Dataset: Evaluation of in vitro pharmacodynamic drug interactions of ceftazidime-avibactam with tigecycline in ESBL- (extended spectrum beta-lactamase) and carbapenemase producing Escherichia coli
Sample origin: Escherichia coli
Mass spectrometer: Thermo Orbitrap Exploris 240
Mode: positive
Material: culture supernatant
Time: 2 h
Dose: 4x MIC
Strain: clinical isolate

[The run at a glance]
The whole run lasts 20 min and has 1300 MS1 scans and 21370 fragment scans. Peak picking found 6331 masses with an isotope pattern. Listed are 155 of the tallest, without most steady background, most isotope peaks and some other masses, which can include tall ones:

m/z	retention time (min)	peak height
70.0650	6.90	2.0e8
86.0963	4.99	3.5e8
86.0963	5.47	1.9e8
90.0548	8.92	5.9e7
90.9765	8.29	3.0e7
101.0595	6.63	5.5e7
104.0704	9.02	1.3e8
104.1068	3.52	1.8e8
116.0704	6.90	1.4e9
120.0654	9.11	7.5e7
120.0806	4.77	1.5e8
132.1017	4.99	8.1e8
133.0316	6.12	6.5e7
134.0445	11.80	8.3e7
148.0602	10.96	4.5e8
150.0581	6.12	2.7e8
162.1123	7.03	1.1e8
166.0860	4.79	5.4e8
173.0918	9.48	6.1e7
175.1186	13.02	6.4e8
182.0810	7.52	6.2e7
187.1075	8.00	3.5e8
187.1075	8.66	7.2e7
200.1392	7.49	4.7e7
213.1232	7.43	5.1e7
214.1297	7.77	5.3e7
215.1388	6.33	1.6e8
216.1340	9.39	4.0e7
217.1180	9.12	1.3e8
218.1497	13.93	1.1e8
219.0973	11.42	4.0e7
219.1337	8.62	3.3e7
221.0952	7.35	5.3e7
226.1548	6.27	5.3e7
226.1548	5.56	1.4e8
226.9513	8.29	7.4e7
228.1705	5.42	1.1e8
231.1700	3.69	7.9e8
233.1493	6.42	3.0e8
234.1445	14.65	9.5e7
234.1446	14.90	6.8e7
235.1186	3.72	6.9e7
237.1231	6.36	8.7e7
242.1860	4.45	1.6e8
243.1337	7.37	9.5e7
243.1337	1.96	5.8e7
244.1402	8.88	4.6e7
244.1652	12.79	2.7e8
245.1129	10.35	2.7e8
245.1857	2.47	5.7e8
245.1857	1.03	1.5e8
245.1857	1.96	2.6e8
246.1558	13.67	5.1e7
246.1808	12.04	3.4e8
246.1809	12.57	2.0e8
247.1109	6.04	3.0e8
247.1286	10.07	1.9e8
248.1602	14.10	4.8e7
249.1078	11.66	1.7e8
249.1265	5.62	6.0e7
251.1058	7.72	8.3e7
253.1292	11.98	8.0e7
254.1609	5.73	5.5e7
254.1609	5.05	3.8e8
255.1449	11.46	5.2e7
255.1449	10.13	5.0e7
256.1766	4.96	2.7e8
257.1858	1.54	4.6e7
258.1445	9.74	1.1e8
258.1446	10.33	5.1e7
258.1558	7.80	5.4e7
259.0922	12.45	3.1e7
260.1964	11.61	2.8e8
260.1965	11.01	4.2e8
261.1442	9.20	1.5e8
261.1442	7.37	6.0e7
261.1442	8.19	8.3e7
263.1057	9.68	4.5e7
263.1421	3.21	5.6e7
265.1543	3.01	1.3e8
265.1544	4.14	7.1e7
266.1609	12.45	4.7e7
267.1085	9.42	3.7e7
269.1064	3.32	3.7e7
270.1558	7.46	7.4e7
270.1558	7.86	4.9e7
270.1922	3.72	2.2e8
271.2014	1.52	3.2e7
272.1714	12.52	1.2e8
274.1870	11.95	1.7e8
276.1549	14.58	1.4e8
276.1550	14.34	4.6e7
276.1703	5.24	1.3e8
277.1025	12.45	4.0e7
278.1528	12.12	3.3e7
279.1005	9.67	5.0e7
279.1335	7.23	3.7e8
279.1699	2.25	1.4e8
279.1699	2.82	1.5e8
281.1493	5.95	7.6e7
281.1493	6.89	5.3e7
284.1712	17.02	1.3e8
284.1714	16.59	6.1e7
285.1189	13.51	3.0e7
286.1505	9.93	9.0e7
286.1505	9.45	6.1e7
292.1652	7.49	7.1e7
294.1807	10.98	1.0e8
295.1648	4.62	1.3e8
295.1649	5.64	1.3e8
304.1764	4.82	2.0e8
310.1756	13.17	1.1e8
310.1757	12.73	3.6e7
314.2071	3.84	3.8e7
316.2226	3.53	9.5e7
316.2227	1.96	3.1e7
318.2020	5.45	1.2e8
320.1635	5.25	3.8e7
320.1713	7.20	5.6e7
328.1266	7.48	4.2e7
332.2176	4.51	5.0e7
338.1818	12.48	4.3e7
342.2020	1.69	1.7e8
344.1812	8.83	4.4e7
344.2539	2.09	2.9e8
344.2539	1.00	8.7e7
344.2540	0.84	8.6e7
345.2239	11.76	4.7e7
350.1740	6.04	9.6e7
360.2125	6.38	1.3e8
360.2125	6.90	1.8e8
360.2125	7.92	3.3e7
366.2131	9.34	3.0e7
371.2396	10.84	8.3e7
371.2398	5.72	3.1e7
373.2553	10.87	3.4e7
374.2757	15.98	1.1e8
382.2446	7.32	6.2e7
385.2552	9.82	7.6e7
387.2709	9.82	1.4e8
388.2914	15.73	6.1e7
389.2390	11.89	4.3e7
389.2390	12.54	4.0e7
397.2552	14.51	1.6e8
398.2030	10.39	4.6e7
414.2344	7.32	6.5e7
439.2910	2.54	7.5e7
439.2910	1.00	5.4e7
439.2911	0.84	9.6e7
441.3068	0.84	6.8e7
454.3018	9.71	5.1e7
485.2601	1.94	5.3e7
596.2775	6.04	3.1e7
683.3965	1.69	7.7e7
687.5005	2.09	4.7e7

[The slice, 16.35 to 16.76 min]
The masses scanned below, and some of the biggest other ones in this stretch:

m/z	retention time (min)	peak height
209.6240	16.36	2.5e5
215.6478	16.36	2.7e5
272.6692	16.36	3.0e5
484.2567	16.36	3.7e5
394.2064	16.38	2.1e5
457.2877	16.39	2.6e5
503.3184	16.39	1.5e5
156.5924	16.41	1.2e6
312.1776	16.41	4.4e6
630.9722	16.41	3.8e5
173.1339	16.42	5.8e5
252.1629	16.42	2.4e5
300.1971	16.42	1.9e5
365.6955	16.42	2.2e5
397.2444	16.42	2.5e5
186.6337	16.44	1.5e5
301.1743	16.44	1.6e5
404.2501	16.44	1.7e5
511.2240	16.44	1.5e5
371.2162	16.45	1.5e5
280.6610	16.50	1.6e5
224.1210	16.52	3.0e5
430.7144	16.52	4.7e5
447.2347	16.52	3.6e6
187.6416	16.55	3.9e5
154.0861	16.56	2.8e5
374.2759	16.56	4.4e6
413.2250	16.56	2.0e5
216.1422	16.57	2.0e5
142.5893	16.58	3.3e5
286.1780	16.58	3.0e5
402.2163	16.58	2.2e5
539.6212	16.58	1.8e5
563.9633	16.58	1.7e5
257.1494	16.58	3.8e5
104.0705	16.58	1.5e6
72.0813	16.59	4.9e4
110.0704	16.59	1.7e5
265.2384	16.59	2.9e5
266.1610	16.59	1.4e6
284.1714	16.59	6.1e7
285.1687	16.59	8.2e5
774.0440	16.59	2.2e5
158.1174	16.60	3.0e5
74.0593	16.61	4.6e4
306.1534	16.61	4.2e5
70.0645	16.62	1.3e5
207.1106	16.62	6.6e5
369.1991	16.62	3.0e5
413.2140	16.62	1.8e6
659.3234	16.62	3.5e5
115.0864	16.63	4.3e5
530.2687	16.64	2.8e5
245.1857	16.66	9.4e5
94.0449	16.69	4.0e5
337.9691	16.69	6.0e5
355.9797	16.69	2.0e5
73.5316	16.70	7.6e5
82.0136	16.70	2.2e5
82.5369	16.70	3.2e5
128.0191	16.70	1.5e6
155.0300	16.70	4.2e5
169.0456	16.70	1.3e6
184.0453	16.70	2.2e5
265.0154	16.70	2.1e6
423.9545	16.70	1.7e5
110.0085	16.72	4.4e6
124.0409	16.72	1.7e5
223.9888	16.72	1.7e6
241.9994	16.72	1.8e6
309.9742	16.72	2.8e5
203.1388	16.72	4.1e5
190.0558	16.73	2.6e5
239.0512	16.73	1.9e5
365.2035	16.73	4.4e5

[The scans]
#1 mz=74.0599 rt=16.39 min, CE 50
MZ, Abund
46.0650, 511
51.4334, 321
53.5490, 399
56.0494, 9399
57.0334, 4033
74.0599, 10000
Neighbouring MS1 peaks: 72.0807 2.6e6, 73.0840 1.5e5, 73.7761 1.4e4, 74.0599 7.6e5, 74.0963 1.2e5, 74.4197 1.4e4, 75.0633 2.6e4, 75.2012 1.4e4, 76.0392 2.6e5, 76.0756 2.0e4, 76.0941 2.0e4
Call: Ion C3H8NO+, likely [M+H]+ of C3H7NO; structure open. Estimated probability 0.89.
Peaks: m/z 74.0599 precursor | m/z 57.0334 C3H5O+ (loss of NH3) | m/z 56.0494 C3H6N+ (loss of H2O) | m/z 46.0650 C2H8N+ (loss of CO)
Structure candidates for C3H7NO [M+H]+, most likely first: Aminoacetone, CC(=O)CN, p=0.39 | Propanamide, CCC(N)=O, p=0.09 | 2-aminoprop-2-en-1-ol, C=C(N)CO, p=0.03 | none of these, p=0.49

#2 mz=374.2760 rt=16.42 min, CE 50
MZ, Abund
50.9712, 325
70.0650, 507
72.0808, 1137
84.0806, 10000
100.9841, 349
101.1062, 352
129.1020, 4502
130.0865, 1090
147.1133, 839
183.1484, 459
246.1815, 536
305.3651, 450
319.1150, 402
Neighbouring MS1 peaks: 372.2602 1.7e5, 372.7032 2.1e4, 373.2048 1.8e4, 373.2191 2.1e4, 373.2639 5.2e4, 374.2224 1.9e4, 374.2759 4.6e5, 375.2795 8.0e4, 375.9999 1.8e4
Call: Tentatively lysylvalyllysine, CC(C)C(NC(=O)C(N)CCCCN)C(=O)NC(CCCCN)C(=O)O or a related isomer (C17H35N5O4, [M+H]+). Estimated probability 0.52. Class: Polypeptides.
Peaks: m/z 246.1815 C11H24N3O3+ (loss of C6H12N2O) | m/z 183.1484 C10H19N2O+ (loss of C7H17N3O3) | m/z 147.1133 C6H15N2O2+ | m/z 130.0865 C6H12NO2+ | m/z 129.1020 C6H13N2O+ | m/z 84.0806 C5H10N+ | m/z 72.0808 C4H10N+ | m/z 70.0650 C4H8N+

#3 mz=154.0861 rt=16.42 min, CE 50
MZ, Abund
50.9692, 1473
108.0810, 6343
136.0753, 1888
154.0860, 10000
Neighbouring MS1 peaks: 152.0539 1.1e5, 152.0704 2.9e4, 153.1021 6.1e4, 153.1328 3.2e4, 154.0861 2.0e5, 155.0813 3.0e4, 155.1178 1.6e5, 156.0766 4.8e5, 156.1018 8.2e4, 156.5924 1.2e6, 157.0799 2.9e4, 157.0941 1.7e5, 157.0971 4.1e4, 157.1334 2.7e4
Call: Ion C8H12NO2+, likely [M+H]+ of C8H11NO2; structure open. Estimated probability 0.89.
Peaks: m/z 154.0860 precursor | m/z 136.0753 C8H10NO+ (loss of H2O) | m/z 108.0810 C7H10N+ (loss of CH2O2)

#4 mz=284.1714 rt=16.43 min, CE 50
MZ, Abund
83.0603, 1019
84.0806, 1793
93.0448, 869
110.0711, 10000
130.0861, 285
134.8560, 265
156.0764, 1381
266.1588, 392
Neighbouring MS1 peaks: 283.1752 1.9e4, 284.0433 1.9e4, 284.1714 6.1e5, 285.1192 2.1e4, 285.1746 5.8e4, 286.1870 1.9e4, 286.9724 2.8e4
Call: Tentatively Histidinyl-Lysine, NCCCCC(NC(=O)C(N)Cc1c[nH]cn1)C(=O)O or a related isomer (C12H21N5O3, [M+H]+). Estimated probability 0.51. Class: Carboxylic acids and derivatives.
Peaks: m/z 156.0764 C6H10N3O2+ (loss of C6H12N2O) | m/z 110.0711 C5H8N3+ (loss of C7H14N2O3) | m/z 93.0448 C5H5N2+ (loss of C7H17N3O3) | m/z 84.0806 C5H10N+ | m/z 83.0603 C4H7N2+
Structure candidates for C12H21N5O3 [M+H]+, most likely first: Histidinyl-Lysine, NCCCCC(NC(=O)C(N)Cc1c[nH]cn1)C(=O)O, p=0.33 | lysylhistidine, NCCCCC(N)C(=O)NC(Cc1cnc[nH]1)C(=O)O, p=0.14 | none of these, p=0.53

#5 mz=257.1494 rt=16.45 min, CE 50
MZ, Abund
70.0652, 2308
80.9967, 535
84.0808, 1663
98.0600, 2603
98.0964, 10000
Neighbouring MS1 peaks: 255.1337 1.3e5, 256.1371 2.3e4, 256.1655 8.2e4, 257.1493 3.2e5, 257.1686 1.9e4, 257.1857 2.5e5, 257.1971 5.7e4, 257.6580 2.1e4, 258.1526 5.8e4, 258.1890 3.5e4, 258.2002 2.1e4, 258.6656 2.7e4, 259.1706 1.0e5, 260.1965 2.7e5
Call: Ion C12H21N2O4+, likely [M+H]+ of C12H20N2O4; structure open. Estimated probability 0.75. Class: Carboxylic acids and derivatives. The spectrum may be mixed.
Peaks: m/z 98.0964 C6H12N+ (loss of C6H9NO4) | m/z 98.0600 C5H8NO+ (loss of C7H13NO3) | m/z 84.0808 C5H10N+ (loss of C7H11NO4) | m/z 80.9967 C4HO2+ (loss of C8H20N2O2) | m/z 70.0652 C4H8N+ (loss of C8H13NO4)
Structure candidates for C12H20N2O4 [M+H]+, most likely first: CCC(C)C(NC(=O)CN1CCCC1=O)C(=O)O, p=0.10 | CC(C)CC(NC(=O)C1CCCN1C=O)C(=O)O (in silico), p=0.06 | CCC(C)C(NC(=O)C1CCCN1C=O)C(=O)O (in silico), p=0.05 | CC(C)CC(NC(=O)CN1CCCC1=O)C(=O)O, p=0.03 | none of these, p=0.76

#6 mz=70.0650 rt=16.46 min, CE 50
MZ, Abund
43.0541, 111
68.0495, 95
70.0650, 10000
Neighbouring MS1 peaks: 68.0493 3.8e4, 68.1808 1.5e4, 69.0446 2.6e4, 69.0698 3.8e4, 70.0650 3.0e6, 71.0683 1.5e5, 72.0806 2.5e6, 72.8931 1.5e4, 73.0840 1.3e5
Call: Ion formula C4H8N+; adduct and structure open. Estimated probability 0.99.
Peaks: m/z 70.0650 precursor | m/z 43.0541 C3H7+ (loss of HCN)

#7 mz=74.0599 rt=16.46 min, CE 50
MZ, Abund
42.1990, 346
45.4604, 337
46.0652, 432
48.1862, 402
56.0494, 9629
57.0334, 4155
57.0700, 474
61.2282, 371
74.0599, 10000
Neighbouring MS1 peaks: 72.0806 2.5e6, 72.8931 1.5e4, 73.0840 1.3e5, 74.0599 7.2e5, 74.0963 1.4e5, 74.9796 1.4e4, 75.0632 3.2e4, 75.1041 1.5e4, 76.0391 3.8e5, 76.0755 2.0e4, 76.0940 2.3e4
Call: Ion C3H8NO+, likely [M+H]+ of C3H7NO; structure open. Estimated probability 0.89.
Peaks: m/z 74.0599 precursor | m/z 57.0334 C3H5O+ (loss of NH3) | m/z 56.0494 C3H6N+ (loss of H2O) | m/z 46.0652 C2H8N+ (loss of CO)
Structure candidates for C3H7NO [M+H]+, most likely first: Aminoacetone, CC(=O)CN, p=0.39 | Propanamide, CCC(N)=O, p=0.09 | 2-aminoprop-2-en-1-ol, C=C(N)CO, p=0.03 | none of these, p=0.49

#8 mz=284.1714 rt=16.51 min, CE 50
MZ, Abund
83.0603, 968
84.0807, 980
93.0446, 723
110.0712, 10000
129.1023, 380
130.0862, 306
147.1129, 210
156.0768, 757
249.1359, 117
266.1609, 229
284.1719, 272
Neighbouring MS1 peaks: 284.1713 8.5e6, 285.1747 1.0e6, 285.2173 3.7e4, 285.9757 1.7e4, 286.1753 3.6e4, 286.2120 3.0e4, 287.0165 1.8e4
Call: Tentatively Histidinyl-Lysine, NCCCCC(NC(=O)C(N)Cc1c[nH]cn1)C(=O)O or a related isomer (C12H21N5O3, [M+H]+). Estimated probability 0.51.
Peaks: m/z 284.1719 precursor | m/z 156.0768 C6H10N3O2+ (loss of C6H12N2O) | m/z 110.0712 C5H8N3+ (loss of C7H14N2O3) | m/z 93.0446 C5H5N2+ (loss of C7H17N3O3) | m/z 84.0807 C5H10N+ | m/z 83.0603 C4H7N2+
Structure candidates for C12H21N5O3 [M+H]+, most likely first: Histidinyl-Lysine, NCCCCC(NC(=O)C(N)Cc1c[nH]cn1)C(=O)O, p=0.33 | lysylhistidine, NCCCCC(N)C(=O)NC(Cc1cnc[nH]1)C(=O)O, p=0.14 | none of these, p=0.53

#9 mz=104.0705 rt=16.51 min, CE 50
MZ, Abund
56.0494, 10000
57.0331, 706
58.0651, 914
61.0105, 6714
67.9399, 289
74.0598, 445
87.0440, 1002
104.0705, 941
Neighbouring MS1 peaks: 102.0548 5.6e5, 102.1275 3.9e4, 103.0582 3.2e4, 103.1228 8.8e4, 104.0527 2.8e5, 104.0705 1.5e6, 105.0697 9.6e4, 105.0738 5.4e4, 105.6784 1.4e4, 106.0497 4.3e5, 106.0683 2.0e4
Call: Ion C4H10NO2+, likely [M+H]+ of C4H9NO2; structure open. Estimated probability 0.86.
Peaks: m/z 104.0705 precursor | m/z 87.0440 C4H7O2+ (loss of NH3) | m/z 74.0598 C3H8NO+ (loss of CH2O) | m/z 58.0651 C3H8N+ (loss of CH2O2) | m/z 57.0331 C3H5O+ (loss of CH5NO) | m/z 56.0494 C3H6N+ (loss of CH4O2)
Structure candidates for C4H9NO2 [M+H]+, most likely first: (3-aminooxetan-3-yl)methanol, NC1(CO)COC1, p=0.11 | none of these, p=0.89

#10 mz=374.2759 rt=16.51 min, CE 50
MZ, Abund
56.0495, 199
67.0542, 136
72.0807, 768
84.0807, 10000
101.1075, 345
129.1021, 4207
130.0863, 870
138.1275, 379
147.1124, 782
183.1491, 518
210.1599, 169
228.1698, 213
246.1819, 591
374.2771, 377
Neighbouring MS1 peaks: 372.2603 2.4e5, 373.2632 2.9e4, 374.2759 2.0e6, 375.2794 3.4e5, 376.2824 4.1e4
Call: Tentatively lysylvalyllysine, CC(C)C(NC(=O)C(N)CCCCN)C(=O)NC(CCCCN)C(=O)O or a related isomer (C17H35N5O4, [M+H]+). Estimated probability 0.52. Class: Polypeptides.
Peaks: m/z 374.2771 precursor | m/z 246.1819 C11H24N3O3+ (loss of C6H12N2O) | m/z 183.1491 C10H19N2O+ (loss of C7H17N3O3) | m/z 147.1124 C6H15N2O2+ | m/z 130.0863 C6H12NO2+ | m/z 129.1021 C6H13N2O+ | m/z 84.0807 C5H10N+ | m/z 72.0807 C4H10N+

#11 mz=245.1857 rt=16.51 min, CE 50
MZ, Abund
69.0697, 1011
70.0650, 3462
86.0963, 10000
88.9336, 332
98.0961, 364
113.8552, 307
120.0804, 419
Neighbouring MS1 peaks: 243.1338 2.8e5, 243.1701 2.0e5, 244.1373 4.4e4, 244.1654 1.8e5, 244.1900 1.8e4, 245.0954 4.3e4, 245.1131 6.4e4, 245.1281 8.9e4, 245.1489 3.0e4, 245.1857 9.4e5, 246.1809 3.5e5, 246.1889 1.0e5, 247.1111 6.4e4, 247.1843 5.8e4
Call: Tentatively H-Leu-Ile-OH, CCC(C)C(NC(=O)C(N)CC(C)C)C(=O)O or a related isomer (C12H24N2O3, [M+H]+). Estimated probability 0.57.
Peaks: m/z 120.0804 C8H10N+ | m/z 86.0963 C5H12N+ (loss of C7H13NO3) | m/z 70.0650 C4H8N+ (loss of C8H17NO3) | m/z 69.0697 C5H9+ (loss of C7H16N2O3)

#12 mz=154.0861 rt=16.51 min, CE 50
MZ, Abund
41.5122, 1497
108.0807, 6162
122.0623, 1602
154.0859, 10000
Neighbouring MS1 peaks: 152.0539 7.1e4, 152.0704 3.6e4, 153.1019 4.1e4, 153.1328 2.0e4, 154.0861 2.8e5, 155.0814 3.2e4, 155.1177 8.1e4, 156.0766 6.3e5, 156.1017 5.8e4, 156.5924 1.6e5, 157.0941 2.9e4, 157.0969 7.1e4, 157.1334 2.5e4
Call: Ion C8H12NO2+, likely [M+H]+ of C8H11NO2; structure open. This scan alone may not settle the call. Estimated probability 0.73.
Peaks: m/z 154.0859 precursor | m/z 108.0807 C7H10N+ (loss of CH2O2)

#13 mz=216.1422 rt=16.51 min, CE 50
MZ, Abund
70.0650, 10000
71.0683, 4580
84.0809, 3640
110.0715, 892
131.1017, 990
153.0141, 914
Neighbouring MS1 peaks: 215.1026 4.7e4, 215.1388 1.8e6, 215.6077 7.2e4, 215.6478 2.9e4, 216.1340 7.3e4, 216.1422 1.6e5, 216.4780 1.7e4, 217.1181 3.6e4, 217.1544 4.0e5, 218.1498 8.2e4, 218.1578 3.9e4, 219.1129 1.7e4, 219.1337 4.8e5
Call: Ion C10H19N2O3+, likely [M+H]+ of C10H18N2O3; structure open. Estimated probability 0.93. Class: Carboxylic acids and derivatives. What was isolated is the M+1 isotope of that ion.

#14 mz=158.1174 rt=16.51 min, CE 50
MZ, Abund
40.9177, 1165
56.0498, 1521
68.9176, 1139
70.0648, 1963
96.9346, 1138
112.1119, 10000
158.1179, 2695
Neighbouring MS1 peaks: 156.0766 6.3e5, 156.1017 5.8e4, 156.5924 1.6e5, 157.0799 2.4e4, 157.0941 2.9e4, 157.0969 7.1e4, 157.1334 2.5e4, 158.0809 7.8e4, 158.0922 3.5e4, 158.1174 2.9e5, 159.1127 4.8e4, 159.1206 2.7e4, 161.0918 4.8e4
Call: Ion C8H16NO2+, likely [M+H]+ of C8H15NO2; structure open. Estimated probability 0.81. Class: Carboxylic acids and derivatives.
Peaks: m/z 158.1179 precursor | m/z 112.1119 C7H14N+ (loss of CH2O2) | m/z 70.0648 C4H8N+ (loss of C4H8O2) | m/z 56.0498 C3H6N+ (loss of C5H10O2)
Structure candidates for C8H15NO2 [M+H]+, most likely first: 2-(ethenylamino)-4-methylpentanoic acid, C=CNC(CC(C)C)C(=O)O, p=0.18 | 2-methyl-4-(2-methylpropyl)-1,3-oxazolidin-5-one, CC(C)CC1NC(C)OC1=O, p=0.09 | 2-(pentylideneamino)propanoic acid, CCCCC=NC(C)C(=O)O, p=0.06 | C=CNC(C(=O)O)C(C)CC (in silico), p=0.05 | none of these, p=0.62

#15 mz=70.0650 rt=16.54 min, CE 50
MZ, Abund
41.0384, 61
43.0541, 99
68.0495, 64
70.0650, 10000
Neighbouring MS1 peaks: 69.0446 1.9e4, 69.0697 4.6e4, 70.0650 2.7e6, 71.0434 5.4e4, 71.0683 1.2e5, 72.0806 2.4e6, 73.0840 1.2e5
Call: Ion formula C4H8N+; adduct and structure open. May be an in-source fragment. Estimated probability 0.99.
Peaks: m/z 70.0650 precursor | m/z 43.0541 C3H7+ (loss of HCN) | m/z 41.0384 C3H5+ (loss of CH3N)

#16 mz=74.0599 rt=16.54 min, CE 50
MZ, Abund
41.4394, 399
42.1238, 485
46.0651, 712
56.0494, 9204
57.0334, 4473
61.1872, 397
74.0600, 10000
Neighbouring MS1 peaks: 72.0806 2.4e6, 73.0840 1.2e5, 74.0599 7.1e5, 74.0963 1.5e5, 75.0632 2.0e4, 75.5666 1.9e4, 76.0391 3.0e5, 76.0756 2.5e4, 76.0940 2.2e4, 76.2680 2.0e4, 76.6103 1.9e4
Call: Ion C3H8NO+, likely [M+H]+ of C3H7NO; structure open. Estimated probability 0.89.
Peaks: m/z 74.0600 precursor | m/z 57.0334 C3H5O+ (loss of NH3) | m/z 56.0494 C3H6N+ (loss of H2O) | m/z 46.0651 C2H8N+ (loss of CO)
Structure candidates for C3H7NO [M+H]+, most likely first: Aminoacetone, CC(=O)CN, p=0.39 | Propanamide, CCC(N)=O, p=0.09 | 2-aminoprop-2-en-1-ol, C=C(N)CO, p=0.03 | none of these, p=0.49

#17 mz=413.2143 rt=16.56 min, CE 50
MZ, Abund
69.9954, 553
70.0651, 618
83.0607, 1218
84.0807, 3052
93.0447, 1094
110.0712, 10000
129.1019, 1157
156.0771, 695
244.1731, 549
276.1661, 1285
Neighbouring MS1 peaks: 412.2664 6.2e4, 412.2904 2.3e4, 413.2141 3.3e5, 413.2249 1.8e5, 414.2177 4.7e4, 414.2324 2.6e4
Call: Tentatively NCCCCC(NC(=O)C(N)Cc1cnc[nH]1)C(=O)NC(CCC(=O)O)C(=O)O or a related isomer (C17H28N6O6, [M+H]+). Estimated probability 0.59. Class: Polypeptides.
Peaks: m/z 276.1661 C10H22N5O4+ (loss of C7H7NO2) | m/z 156.0771 C6H10N3O2+ | m/z 129.1019 C6H13N2O+ | m/z 110.0712 C5H8N3+ | m/z 93.0447 C5H5N2+ | m/z 84.0807 C5H10N+ | m/z 83.0607 C4H7N2+ | m/z 70.0651 C4H8N+

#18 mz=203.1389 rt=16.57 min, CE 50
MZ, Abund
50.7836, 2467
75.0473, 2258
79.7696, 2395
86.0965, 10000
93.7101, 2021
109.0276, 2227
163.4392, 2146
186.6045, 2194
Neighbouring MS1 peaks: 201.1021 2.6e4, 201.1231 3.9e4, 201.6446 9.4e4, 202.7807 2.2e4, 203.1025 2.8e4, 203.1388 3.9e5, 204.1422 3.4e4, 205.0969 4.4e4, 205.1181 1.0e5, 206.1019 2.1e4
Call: Tentative composition C9H19N2O3+. Much of the strong signal is not assigned to this ion.

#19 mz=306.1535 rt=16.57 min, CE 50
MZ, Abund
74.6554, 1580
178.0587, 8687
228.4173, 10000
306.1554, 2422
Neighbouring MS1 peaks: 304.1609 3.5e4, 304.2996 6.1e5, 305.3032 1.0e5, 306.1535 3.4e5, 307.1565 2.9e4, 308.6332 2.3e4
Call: Appears at about the same time as scan 4, and together they fit one molecule, C12H21N5O3, as [M+H]+ there and [M+Na]+ here. That would make the ion C12H21N5NaO3+.

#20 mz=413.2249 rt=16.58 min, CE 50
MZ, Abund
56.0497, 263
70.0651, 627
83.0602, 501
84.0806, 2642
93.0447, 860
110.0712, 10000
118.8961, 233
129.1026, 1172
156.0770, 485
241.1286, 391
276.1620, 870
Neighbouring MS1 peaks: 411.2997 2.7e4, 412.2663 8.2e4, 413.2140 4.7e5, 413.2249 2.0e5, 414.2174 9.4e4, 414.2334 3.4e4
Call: Tentative composition C16H29N8O5+. Estimated probability 0.61. The spectrum may be mixed.
Peaks: m/z 156.0770 C6H10N3O2+ | m/z 129.1026 C6H13N2O+ | m/z 110.0712 C5H8N3+ | m/z 93.0447 C5H5N2+ | m/z 84.0806 C5H10N+ | m/z 83.0602 C4H7N2+ | m/z 70.0651 C4H8N+

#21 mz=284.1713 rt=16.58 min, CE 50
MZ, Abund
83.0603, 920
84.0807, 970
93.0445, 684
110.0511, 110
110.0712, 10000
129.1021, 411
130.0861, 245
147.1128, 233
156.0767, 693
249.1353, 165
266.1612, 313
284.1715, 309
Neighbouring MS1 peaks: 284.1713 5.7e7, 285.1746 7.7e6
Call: Tentatively Histidinyl-Lysine, NCCCCC(NC(=O)C(N)Cc1c[nH]cn1)C(=O)O or a related isomer (C12H21N5O3, [M+H]+). Estimated probability 0.51. Class: Carboxylic acids and derivatives.
Peaks: m/z 284.1715 precursor | m/z 156.0767 C6H10N3O2+ (loss of C6H12N2O) | m/z 129.1021 C6H13N2O+ (loss of C6H9N3O2) | m/z 110.0712 C5H8N3+ (loss of C7H14N2O3) | m/z 93.0445 C5H5N2+ (loss of C7H17N3O3) | m/z 84.0807 C5H10N+ | m/z 83.0603 C4H7N2+
Structure candidates for C12H21N5O3 [M+H]+, most likely first: Histidinyl-Lysine, NCCCCC(NC(=O)C(N)Cc1c[nH]cn1)C(=O)O, p=0.33 | lysylhistidine, NCCCCC(N)C(=O)NC(Cc1cnc[nH]1)C(=O)O, p=0.14 | none of these, p=0.53

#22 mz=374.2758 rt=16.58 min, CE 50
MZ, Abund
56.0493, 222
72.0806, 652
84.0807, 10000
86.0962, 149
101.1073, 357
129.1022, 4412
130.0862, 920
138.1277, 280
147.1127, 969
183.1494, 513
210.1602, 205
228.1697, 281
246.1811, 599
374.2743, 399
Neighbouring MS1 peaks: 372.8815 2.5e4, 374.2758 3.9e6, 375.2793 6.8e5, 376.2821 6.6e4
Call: Tentatively lysylvalyllysine, CC(C)C(NC(=O)C(N)CCCCN)C(=O)NC(CCCCN)C(=O)O or a related isomer (C17H35N5O4, [M+H]+). Estimated probability 0.52.
Peaks: m/z 374.2743 precursor | m/z 246.1811 C11H24N3O3+ (loss of C6H12N2O) | m/z 183.1494 C10H19N2O+ (loss of C7H17N3O3) | m/z 147.1127 C6H15N2O2+ | m/z 130.0862 C6H12NO2+ | m/z 129.1022 C6H13N2O+ | m/z 84.0807 C5H10N+ | m/z 72.0806 C4H10N+

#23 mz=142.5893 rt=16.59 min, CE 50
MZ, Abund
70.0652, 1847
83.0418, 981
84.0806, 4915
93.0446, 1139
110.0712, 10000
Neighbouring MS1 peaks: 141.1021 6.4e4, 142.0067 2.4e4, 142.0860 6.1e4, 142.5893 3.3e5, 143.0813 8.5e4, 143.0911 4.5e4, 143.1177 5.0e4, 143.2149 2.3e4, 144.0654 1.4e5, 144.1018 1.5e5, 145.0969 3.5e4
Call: No confident match or formula.

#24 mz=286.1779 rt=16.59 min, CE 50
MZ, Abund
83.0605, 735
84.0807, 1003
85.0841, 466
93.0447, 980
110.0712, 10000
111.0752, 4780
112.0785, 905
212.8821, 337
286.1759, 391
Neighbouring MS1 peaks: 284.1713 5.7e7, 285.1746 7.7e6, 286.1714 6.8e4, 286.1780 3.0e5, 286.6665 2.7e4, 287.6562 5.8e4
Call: Ion C12H22N5O3+, likely [M+H]+ of C12H21N5O3; structure open. Estimated probability 0.85. Class: Carboxylic acids and derivatives. What was isolated is the M+2 isotope of that ion.

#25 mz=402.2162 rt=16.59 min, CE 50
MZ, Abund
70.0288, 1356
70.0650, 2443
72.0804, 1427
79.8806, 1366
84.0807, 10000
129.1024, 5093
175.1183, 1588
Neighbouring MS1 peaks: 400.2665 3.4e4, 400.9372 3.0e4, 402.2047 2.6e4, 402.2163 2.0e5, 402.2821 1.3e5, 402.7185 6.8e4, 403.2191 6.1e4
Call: Low-mass fragments fit 129.1024 C6H13N2O+, 84.0807 C5H10N+, 72.0804 C4H10N+, 70.0650 C4H8N+, 70.0288 C3H4NO+. Often a marker: 84.0807 (lysine or pipecolate immonium), 70.0650 (proline immonium); isomers are possible. Formula candidates: C17H32N5O4S+, score 0.45.

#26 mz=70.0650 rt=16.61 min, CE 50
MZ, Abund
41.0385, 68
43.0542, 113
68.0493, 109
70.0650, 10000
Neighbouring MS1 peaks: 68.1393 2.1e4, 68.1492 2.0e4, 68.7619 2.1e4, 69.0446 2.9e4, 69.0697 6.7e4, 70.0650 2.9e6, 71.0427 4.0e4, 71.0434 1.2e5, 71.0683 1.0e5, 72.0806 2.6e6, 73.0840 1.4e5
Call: Ion formula C4H8N+; adduct and structure open. Estimated probability 0.99.
Peaks: m/z 70.0650 precursor | m/z 43.0542 C3H7+ (loss of HCN) | m/z 41.0385 C3H5+ (loss of CH3N)

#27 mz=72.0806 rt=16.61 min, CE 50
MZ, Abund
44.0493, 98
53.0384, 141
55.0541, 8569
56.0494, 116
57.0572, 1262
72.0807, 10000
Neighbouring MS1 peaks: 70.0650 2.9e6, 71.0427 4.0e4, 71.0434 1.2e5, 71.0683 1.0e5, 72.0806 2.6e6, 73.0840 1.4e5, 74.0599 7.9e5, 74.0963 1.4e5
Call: Comes out with scan 2, whose fragments include this mass, so it may be a piece broken off in the ion source. From this scan alone: Ion formula C4H10N+; adduct and structure open. May be an in-source fragment. Estimated probability 1.00.
Peaks: m/z 72.0807 precursor | m/z 55.0541 C4H7+ (loss of NH3)

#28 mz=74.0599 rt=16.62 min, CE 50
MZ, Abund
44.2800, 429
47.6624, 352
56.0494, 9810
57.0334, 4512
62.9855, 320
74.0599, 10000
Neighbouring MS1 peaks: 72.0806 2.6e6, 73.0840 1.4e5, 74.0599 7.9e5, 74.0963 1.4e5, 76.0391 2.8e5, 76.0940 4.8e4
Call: Ion C3H8NO+, likely [M+H]+ of C3H7NO; structure open. Estimated probability 0.92.
Peaks: m/z 74.0599 precursor | m/z 57.0334 C3H5O+ (loss of NH3) | m/z 56.0494 C3H6N+ (loss of H2O)
Structure candidates for C3H7NO [M+H]+, most likely first: Aminoacetone, CC(=O)CN, p=0.46 | none of these, p=0.54

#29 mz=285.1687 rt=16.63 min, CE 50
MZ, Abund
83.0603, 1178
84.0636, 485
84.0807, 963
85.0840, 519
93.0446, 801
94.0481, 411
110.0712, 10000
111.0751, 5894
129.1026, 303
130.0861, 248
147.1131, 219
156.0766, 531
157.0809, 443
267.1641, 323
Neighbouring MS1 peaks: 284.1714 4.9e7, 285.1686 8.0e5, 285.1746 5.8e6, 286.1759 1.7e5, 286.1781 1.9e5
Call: Low-mass fragments fit 156.0766 C6H10N3O2+, 110.0712 C5H8N3+, 93.0446 C5H5N2+, 84.0807 C5H10N+, 83.0603 C4H7N2+. Often a marker: 110.0712 (histidine immonium); isomers are possible. The spectrum may be mixed.

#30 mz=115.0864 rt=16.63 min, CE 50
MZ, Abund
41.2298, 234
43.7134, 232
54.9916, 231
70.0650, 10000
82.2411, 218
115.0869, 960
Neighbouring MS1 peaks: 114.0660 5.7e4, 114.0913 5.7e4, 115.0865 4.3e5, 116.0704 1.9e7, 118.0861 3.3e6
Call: Ion C5H11N2O+, likely [M+H]+ of C5H10N2O; structure open. This scan alone may not settle the call. Estimated probability 0.78.
Peaks: m/z 115.0869 precursor | m/z 70.0650 C4H8N+ (loss of CH3NO)
Structure candidates for C5H10N2O [M+H]+, most likely first: prolinamide, NC(=O)C1CCCN1, p=0.29 | none of these, p=0.71

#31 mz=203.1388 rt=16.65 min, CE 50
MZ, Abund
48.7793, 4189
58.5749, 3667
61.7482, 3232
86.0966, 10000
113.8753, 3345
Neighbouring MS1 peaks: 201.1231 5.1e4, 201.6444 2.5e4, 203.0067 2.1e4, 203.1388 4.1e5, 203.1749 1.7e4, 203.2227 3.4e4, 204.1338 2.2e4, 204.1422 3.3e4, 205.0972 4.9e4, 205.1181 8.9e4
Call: Ion formula C9H19N2O3+; adduct and structure open. This scan alone may not settle the call. Much of the strong signal is not assigned to this ion.

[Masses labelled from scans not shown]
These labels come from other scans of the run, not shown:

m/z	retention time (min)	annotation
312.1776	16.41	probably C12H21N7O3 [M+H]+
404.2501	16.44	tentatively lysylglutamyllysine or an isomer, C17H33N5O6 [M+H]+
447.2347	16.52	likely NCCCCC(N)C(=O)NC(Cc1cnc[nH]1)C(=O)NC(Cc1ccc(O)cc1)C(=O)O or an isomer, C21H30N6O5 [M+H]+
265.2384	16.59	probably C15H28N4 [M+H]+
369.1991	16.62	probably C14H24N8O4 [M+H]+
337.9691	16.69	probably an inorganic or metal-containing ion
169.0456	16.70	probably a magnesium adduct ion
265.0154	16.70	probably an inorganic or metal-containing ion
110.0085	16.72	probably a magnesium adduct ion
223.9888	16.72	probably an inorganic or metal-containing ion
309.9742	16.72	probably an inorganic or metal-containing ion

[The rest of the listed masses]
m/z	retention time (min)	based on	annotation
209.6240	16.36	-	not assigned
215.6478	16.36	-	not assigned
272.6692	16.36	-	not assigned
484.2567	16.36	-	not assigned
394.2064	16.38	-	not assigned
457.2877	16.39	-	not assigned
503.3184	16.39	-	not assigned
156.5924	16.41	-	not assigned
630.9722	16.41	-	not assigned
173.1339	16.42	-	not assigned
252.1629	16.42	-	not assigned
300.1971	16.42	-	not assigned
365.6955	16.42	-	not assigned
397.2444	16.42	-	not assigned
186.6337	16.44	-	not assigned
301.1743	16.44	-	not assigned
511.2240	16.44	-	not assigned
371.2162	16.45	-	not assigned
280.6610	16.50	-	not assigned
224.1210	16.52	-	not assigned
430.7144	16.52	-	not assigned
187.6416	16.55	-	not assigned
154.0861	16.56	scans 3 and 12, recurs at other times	probably C8H11NO2 [M+H]+ (perhaps background, or a peak's tail)
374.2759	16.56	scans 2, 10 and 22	tentatively lysylvalyllysine or an isomer, C17H35N5O4 [M+H]+
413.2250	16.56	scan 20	tentatively C16H29N8O5+ (the spectrum may be mixed)
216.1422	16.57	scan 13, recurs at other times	perhaps an isotope peak of C10H19N2O3+ (perhaps background, or a peak's tail)
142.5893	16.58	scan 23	not assigned
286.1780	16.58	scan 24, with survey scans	probably an isotope peak of 284.1714
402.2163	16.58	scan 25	not assigned
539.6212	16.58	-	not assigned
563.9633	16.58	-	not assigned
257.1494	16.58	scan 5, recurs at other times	probably C12H20N2O4 [M+H]+ (the spectrum may be mixed) (perhaps background, or a peak's tail)
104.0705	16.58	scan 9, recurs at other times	probably C4H9NO2 [M+H]+ (perhaps background, or a peak's tail)
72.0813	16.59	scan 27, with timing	C4H10N+, probably an in-source fragment of the molecule that gives 374.2759 (tentatively lysylvalyllysine or an isomer)
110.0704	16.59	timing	probably an in-source fragment of the molecule that gives 284.1714 (tentatively Histidinyl-Lysine or an isomer)
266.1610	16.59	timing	probably [M+H-H2O]+ of the molecule that gives 284.1714 (tentatively Histidinyl-Lysine or an isomer)
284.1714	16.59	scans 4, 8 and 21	tentatively Histidinyl-Lysine or an isomer, C12H21N5O3 [M+H]+
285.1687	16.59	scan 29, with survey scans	probably an isotope peak of 284.1714
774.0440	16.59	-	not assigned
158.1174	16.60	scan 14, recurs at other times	probably C8H15NO2 [M+H]+ (perhaps background, or a peak's tail)
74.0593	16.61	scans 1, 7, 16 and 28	probably C3H7NO [M+H]+
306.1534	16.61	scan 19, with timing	probably [M+Na]+ of the molecule that gives 284.1714 (tentatively Histidinyl-Lysine or an isomer)
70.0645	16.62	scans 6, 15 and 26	C4H8N+
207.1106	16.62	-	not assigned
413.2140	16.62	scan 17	tentatively NCCCCC(NC(=O)C(N)Cc1cnc[nH]1)C(=O)NC(CCC(=O)O)C(=O)O or an isomer, C17H28N6O6 [M+H]+
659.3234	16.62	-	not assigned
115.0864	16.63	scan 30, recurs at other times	probably C5H10N2O [M+H]+ (perhaps background, or a peak's tail)
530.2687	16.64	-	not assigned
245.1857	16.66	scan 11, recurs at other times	tentatively H-Leu-Ile-OH or an isomer, C12H24N2O3 [M+H]+ (perhaps background, or a peak's tail)
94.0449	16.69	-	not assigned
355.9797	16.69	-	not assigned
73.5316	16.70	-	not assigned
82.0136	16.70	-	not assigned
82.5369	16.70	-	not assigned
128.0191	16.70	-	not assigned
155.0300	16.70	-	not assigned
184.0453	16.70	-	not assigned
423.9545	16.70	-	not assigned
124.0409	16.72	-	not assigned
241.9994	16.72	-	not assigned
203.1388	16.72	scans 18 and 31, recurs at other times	tentatively C9H19N2O3+ (the spectrum may be mixed) (perhaps background, or a peak's tail)
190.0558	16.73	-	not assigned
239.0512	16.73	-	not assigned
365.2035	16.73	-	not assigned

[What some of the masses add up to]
- At 16.56 min, 2 masses probably come from one molecule, tentatively lysylvalyllysine or an isomer (C17H35N5O4): 374.2759 [M+H]+ and 72.0813 fragment.
- At 16.59 min, 4 masses probably come from one molecule, tentatively Histidinyl-Lysine or an isomer (C12H21N5O3): 284.1714 [M+H]+, 306.1534 [M+Na]+, 266.1610 [M+H-H2O]+ and 110.0704 fragment.